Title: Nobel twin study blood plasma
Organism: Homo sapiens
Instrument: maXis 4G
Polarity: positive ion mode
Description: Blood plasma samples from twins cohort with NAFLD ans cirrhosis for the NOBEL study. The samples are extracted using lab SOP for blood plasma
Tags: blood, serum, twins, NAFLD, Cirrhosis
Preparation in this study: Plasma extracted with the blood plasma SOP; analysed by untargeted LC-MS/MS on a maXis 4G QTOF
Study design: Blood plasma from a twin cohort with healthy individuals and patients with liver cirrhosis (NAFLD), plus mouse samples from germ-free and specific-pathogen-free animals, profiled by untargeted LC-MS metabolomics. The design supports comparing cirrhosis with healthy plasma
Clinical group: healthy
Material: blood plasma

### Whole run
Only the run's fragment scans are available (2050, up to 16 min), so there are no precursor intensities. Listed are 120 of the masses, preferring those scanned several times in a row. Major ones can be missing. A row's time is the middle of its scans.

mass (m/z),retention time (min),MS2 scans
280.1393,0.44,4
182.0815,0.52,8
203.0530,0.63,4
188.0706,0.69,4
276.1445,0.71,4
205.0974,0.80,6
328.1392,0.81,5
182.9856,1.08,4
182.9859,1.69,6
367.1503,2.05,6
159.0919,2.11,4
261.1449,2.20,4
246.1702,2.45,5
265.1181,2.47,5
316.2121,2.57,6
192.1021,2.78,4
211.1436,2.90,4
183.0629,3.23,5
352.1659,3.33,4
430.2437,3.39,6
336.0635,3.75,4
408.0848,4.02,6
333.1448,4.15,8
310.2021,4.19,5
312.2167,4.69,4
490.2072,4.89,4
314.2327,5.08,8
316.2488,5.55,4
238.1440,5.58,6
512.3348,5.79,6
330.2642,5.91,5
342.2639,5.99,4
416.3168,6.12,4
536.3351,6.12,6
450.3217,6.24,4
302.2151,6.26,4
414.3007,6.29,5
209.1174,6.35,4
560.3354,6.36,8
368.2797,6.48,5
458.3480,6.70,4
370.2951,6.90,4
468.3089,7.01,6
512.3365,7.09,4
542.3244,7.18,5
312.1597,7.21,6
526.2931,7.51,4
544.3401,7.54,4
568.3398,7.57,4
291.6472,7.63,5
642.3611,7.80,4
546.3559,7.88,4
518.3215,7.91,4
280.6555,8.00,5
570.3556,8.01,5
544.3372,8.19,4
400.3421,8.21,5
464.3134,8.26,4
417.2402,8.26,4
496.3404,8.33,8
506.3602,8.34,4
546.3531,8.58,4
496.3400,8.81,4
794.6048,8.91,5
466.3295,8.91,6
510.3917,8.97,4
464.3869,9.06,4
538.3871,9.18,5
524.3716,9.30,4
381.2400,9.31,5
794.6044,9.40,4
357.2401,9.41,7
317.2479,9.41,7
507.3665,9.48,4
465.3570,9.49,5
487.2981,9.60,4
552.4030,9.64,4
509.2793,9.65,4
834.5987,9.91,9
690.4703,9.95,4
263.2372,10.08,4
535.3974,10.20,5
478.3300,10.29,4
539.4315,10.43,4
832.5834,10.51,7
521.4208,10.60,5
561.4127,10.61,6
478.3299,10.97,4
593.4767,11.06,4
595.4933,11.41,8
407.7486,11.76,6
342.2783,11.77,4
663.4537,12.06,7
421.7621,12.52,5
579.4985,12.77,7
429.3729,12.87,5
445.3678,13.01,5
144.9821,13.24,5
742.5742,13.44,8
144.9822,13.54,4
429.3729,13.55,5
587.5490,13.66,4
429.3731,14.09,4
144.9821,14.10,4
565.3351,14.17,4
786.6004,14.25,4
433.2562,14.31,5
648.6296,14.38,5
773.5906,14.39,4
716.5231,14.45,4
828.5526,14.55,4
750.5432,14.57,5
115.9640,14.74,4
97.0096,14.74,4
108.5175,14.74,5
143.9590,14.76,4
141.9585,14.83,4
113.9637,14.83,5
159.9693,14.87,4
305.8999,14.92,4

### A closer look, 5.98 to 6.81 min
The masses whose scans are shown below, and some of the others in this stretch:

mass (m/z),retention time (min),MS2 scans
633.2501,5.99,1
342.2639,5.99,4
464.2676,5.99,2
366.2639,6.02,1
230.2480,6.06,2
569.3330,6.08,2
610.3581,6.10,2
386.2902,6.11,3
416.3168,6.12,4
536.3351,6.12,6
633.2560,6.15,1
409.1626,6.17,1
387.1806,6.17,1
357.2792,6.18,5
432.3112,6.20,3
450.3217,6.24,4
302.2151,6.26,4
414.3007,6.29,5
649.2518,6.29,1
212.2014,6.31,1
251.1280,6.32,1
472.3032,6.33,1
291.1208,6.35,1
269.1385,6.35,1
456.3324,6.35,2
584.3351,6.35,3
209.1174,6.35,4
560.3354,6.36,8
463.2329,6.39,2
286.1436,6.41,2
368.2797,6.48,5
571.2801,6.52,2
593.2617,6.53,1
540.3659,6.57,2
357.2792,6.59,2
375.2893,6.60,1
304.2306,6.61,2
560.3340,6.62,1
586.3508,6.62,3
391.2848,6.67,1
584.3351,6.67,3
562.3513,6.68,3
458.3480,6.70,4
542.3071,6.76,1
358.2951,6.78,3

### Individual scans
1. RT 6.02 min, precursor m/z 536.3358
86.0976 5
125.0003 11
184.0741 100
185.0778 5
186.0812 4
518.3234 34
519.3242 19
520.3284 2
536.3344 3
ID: Tentatively the lipid PC 18:1 (C26H50NO8P, [M+H]+). This scan alone may not settle the call.
Fragment ions: 536.3344 C26H51NO8P+ precursor | 518.3234 C26H49NO7P+ | 125.0003 C2H6O4P+

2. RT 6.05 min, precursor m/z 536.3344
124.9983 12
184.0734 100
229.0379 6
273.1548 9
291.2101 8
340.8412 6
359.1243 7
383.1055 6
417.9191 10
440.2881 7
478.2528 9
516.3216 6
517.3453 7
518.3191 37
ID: Likely formula C26H50NO8P ([M+H]+, ion C26H51NO8P+).
Fragment ions: 291.2101 C22H27+

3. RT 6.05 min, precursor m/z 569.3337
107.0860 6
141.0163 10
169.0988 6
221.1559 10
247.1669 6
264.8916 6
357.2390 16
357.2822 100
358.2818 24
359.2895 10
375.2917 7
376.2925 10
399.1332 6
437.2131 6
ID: Ion formula probably C30H49O10+.

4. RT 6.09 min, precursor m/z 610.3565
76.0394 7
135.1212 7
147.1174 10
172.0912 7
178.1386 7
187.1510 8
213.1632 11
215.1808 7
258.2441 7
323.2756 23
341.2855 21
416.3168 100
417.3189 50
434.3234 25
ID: Ion formula probably C32H52NO10+.
Fragment ions: 416.3168 C26H42NO3+ | 213.1632 C16H21+ | 147.1174 C11H15+ | 76.0394 C2H6NO2+

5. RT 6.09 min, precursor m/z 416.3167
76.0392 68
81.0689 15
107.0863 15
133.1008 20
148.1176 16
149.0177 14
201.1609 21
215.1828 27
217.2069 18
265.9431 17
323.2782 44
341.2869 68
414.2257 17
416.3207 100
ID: Fragments with one fitting formula: 133.1008 C10H13+, 76.0392 C2H6NO2+.

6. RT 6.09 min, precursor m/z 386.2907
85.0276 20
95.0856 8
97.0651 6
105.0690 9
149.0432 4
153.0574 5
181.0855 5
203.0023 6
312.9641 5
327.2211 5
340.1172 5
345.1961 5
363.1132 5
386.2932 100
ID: Fragments with one fitting formula: 97.0651 C6H9O+, 95.0856 C7H11+.

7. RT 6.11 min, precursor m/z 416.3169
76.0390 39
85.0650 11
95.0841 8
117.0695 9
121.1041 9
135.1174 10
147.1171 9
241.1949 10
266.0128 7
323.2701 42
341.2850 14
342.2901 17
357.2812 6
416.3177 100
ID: Ion formula probably C26H42NO3+. May be an in-source fragment.

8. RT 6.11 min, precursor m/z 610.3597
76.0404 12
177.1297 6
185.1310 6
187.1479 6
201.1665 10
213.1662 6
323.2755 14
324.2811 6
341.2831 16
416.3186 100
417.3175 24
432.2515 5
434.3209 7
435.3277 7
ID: Ion formula probably C32H52NO10+.

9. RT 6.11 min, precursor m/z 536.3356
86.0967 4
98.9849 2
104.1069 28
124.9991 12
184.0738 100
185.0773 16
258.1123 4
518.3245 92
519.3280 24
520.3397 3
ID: Likely formula C26H50NO8P ([M+H]+, ion C26H51NO8P+).
Fragment ions: 518.3245 C26H49NO7P+ | 258.1123 C15H16NO3+ | 124.9991 C2H6O4P+ | 104.1069 C5H14NO+ | 86.0967 C5H12N+

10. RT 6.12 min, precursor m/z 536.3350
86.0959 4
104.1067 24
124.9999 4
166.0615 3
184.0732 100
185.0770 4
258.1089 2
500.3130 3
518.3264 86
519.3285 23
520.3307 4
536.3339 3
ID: Likely formula C26H50NO8P ([M+H]+, ion C26H51NO8P+). Likely class: Glycerophospholipids.
Fragment ions: 536.3339 C26H51NO8P+ precursor | 124.9999 C2H6O4P+ | 104.1067 C5H14NO+ | 86.0959 C5H12N+

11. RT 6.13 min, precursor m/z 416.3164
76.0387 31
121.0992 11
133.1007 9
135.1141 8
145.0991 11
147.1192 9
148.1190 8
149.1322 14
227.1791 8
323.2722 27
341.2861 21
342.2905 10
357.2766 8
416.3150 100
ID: Ion formula C26H42NO3+; adduct and structure open. May be an in-source fragment.

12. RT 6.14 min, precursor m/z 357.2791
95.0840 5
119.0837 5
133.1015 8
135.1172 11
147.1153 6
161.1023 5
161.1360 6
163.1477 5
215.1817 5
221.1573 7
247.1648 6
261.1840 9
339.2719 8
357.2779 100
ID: Ion formula C24H37O2+; adduct and structure open.

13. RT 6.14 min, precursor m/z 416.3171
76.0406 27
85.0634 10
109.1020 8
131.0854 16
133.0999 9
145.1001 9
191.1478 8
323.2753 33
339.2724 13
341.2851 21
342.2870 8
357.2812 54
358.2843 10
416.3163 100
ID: Ion formula C26H42NO3+; adduct and structure open. This scan alone may not settle the call.

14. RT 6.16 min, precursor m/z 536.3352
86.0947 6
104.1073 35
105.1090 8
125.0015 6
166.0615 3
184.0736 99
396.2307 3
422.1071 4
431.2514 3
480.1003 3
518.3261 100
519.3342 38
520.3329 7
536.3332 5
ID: Ion formula probably C26H51NO8P+.

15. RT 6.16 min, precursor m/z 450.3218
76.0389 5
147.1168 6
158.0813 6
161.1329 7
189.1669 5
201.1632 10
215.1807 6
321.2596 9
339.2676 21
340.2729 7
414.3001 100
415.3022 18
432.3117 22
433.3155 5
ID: C26H43NO5, [M+H]+: Glycoursodeoxycholic acid or an isomer (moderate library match). CC(CCC(=O)NCC(=O)O)C1CCC2C3C(O)CC4CC(O)CCC4(C)C3CCC12C.
Fragment ions: 432.3117 C26H42NO4+ | 414.3001 C26H40NO3+ | 339.2676 C24H35O+ | 201.1632 C15H21+ | 161.1329 C12H17+ | 158.0813 C7H12NO3+ | 147.1168 C11H15+

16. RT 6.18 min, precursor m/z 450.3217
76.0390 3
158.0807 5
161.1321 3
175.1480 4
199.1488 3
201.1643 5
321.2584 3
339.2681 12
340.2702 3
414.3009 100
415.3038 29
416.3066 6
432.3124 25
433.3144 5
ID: [M+H]+, C26H43NO5, CC(CCC(=O)NCC(=O)O)C1CCC2C3C(O)CC4CC(O)CCC4(C)C3CCC12C, Glycoursodeoxycholic acid [level 2].
Fragment ions: 414.3009 C26H40NO3+ | 339.2681 C24H35O+ | 321.2584 C24H33+ | 201.1643 C15H21+ | 199.1488 C15H19+ | 175.1480 C13H19+ | 161.1321 C12H17+ | 158.0807 C7H12NO3+ (*C(C)CCC(=O)NCC(=O)O)

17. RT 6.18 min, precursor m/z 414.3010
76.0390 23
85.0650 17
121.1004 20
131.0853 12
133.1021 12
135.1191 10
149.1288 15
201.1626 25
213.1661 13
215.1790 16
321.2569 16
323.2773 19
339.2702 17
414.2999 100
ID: Ion formula C26H40NO3+; adduct and structure open. May be an in-source fragment.

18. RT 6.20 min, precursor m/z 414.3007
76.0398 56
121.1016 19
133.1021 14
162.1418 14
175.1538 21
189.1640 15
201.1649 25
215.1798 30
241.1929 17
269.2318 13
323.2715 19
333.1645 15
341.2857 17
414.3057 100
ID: Fragments with one fitting formula: 121.1016 C9H13+, 76.0398 C2H6NO2+.

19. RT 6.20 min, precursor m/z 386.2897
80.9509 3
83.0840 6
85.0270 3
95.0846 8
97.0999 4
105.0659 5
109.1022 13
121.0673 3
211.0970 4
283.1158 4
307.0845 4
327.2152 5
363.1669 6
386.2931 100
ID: Losses from the precursor: C3H9N to 327.2152. Fragments with one fitting formula: 105.0659 C3H9N2O2+.

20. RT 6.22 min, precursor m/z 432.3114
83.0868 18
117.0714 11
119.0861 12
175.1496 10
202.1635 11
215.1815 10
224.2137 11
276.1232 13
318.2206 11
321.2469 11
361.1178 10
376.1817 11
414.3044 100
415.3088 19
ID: Comes out with scan 16, and together they fit one molecule, C26H43NO5, as [M+H]+ there and [M+H-H2O]+ here. That would make the ion C26H42NO4+.

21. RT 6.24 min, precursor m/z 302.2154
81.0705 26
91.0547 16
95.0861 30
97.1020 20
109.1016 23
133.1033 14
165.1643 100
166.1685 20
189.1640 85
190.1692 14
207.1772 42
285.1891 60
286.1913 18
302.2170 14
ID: Ion formula C16H32NO2S+; adduct and structure open.
Fragment ions: 302.2170 C16H32NO2S+ precursor | 285.1891 C16H29O2S+ | 189.1640 C14H21+ | 165.1643 C12H21+ | 109.1016 C8H13+ | 97.1020 C7H13+ | 95.0861 C7H11+ | 91.0547 C7H7+ | 81.0705 C6H9+

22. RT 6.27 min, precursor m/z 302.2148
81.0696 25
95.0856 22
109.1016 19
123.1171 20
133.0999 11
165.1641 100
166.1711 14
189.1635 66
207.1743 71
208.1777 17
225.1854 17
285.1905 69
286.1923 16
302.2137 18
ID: Ion formula C16H32NO2S+; adduct and structure open.
Fragment ions: 302.2137 C16H32NO2S+ precursor | 225.1854 C14H25O2+ | 207.1743 C14H23O+ | 189.1635 C14H21+ | 165.1641 C12H21+ | 123.1171 C9H15+ | 109.1016 C8H13+ | 95.0856 C7H11+ | 81.0696 C6H9+

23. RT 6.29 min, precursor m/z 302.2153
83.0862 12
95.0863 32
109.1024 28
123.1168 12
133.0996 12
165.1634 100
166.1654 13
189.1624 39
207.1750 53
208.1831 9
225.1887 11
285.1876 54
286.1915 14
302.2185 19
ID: Ion formula C16H32NO2S+; adduct and structure open.
Fragment ions: 285.1876 C16H29O2S+ | 207.1750 C14H23O+ | 165.1634 C12H21+ | 123.1168 C9H15+ | 95.0863 C7H11+ | 83.0862 C6H11+

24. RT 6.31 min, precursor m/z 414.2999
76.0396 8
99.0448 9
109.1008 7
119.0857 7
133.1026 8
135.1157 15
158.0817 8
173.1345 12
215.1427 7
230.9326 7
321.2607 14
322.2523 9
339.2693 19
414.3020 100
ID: Ion formula C26H40NO3+; adduct and structure open. May be an in-source fragment.

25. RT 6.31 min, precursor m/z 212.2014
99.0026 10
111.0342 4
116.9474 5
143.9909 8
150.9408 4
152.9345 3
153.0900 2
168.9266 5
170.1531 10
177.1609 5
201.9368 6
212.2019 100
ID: Ion formula C13H26NO+; adduct and structure open. This scan alone may not settle the call.

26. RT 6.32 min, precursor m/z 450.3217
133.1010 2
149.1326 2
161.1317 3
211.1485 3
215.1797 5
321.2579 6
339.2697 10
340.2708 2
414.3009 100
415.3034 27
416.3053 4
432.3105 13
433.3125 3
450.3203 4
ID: Glycoursodeoxycholic acid, C26H43NO5, [M+H]+, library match (level 2). SMILES CC(CCC(=O)NCC(=O)O)C1CCC2C3C(O)CC4CC(O)CCC4(C)C3CCC12C Could also be Glycohyodeoxycholic acid (CC(CCC(=O)NCC(=O)O)C1CCC2C3CC(O)C4CC(O)CCC4(C)C3CCC12C).
Fragment ions: 450.3203 C26H44NO5+ precursor | 432.3105 C26H42NO4+ | 414.3009 C26H40NO3+ | 321.2579 C24H33+ | 215.1797 C16H23+ | 211.1485 C16H19+ | 161.1317 C12H17+

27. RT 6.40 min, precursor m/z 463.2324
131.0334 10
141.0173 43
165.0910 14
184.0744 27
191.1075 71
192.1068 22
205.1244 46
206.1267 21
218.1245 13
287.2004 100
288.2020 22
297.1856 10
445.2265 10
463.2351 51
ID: Ion formula probably C25H35O8+. This scan alone may not settle the call.
Fragment ions: 463.2351 C25H35O8+ precursor | 297.1856 C20H25O2+ | 287.2004 C19H27O2+ | 191.1075 C12H15O2+ | 165.0910 C10H13O2+ | 141.0173 C6H5O4+ | 131.0334 C5H7O4+

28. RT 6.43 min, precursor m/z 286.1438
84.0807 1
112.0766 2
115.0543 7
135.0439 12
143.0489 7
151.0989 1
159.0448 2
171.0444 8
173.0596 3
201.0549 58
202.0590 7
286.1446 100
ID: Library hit: Piperine; C17H19NO3; [M+H]+; O1COc2ccc(C=CC=CC(=O)N3CCCCC3)cc21. Regioisomers cannot be ruled out by MS2.
Fragment ions: 286.1446 C17H20NO3+ precursor | 201.0549 C12H9O3+ (*C(=O)C=CC=Cc1ccc2c(c1)OCO2) | 173.0596 C11H9O2+ (*C=CC=Cc1ccc2c(c1)OCO2) | 171.0444 C11H7O2+ | 159.0448 C10H7O2+ | 143.0489 C10H7O+ | 135.0439 C8H7O2+ | 115.0543 C9H7+ | 112.0766 C6H10NO+ (*C(=O)N1CCCCC1) | 84.0807 C5H10N+ tetrahydropyridinium (piperidine type)

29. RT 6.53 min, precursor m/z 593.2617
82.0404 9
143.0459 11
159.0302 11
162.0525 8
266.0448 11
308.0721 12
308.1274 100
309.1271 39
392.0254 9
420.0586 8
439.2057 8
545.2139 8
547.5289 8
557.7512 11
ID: Ion formula probably C34H38N2NaO6+. This scan alone may not settle the call.
Fragment ions: 439.2057 C33H27O+ | 309.1271 C23H17O+ | 308.1274 C19H18NO3+ | 266.0448 C15H8NO4+ | 162.0525 C7H9NNaO2+

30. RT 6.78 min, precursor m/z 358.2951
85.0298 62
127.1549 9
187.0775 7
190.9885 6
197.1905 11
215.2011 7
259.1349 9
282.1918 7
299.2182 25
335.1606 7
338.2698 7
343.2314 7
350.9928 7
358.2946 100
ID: Ion formula probably C20H40NO4+.

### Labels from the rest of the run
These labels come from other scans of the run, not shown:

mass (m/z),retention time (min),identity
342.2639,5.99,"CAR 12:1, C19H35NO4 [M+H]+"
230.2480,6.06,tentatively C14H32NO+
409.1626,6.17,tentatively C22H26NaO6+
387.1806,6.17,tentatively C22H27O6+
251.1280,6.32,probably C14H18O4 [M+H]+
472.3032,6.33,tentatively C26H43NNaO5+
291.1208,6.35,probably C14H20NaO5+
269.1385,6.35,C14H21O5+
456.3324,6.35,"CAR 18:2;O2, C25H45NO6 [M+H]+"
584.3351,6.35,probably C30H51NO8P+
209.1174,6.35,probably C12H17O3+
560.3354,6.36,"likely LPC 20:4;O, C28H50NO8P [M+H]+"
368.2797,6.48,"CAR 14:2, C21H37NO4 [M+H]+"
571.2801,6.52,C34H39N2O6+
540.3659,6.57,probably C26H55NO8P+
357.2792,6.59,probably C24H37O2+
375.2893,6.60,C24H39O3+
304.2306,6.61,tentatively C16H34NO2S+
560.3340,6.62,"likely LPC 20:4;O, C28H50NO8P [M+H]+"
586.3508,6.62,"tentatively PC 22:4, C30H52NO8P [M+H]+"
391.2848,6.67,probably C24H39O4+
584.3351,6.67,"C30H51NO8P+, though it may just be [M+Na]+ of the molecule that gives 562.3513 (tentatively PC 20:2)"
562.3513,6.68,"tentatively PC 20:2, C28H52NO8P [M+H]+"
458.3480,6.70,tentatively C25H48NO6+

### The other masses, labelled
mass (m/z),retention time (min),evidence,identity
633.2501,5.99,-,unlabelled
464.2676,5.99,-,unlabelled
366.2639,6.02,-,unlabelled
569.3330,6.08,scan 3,tentatively C30H49O10+
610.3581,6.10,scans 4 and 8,tentatively C32H52NO10+
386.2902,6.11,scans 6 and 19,unlabelled
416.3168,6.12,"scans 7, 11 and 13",tentatively C26H42NO3+
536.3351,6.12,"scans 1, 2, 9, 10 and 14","tentatively PC 18:1, C26H50NO8P [M+H]+"
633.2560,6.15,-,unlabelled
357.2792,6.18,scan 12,probably C24H37O2+
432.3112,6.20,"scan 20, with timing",probably [M+H-H2O]+ of the molecule that gives 450.3217 (putatively Glycoursodeoxycholic acid)
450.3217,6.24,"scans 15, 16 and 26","putatively Glycoursodeoxycholic acid, C26H43NO5 [M+H]+"
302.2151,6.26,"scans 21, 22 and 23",C16H32NO2S+
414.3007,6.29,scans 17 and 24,probably C26H40NO3+
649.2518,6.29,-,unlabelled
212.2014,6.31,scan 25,probably C13H26NO+
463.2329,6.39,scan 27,tentatively C25H35O8+
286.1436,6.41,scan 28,"putatively Piperine, C17H19NO3 [M+H]+"
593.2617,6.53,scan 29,tentatively C34H38N2NaO6+
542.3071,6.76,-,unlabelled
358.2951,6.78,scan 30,tentatively C20H40NO4+

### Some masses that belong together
- At 6.24 min, 2 masses probably come from one molecule, putatively Glycoursodeoxycholic acid (C26H43NO5): 450.3217 [M+H]+ and 432.3112 [M+H-H2O]+.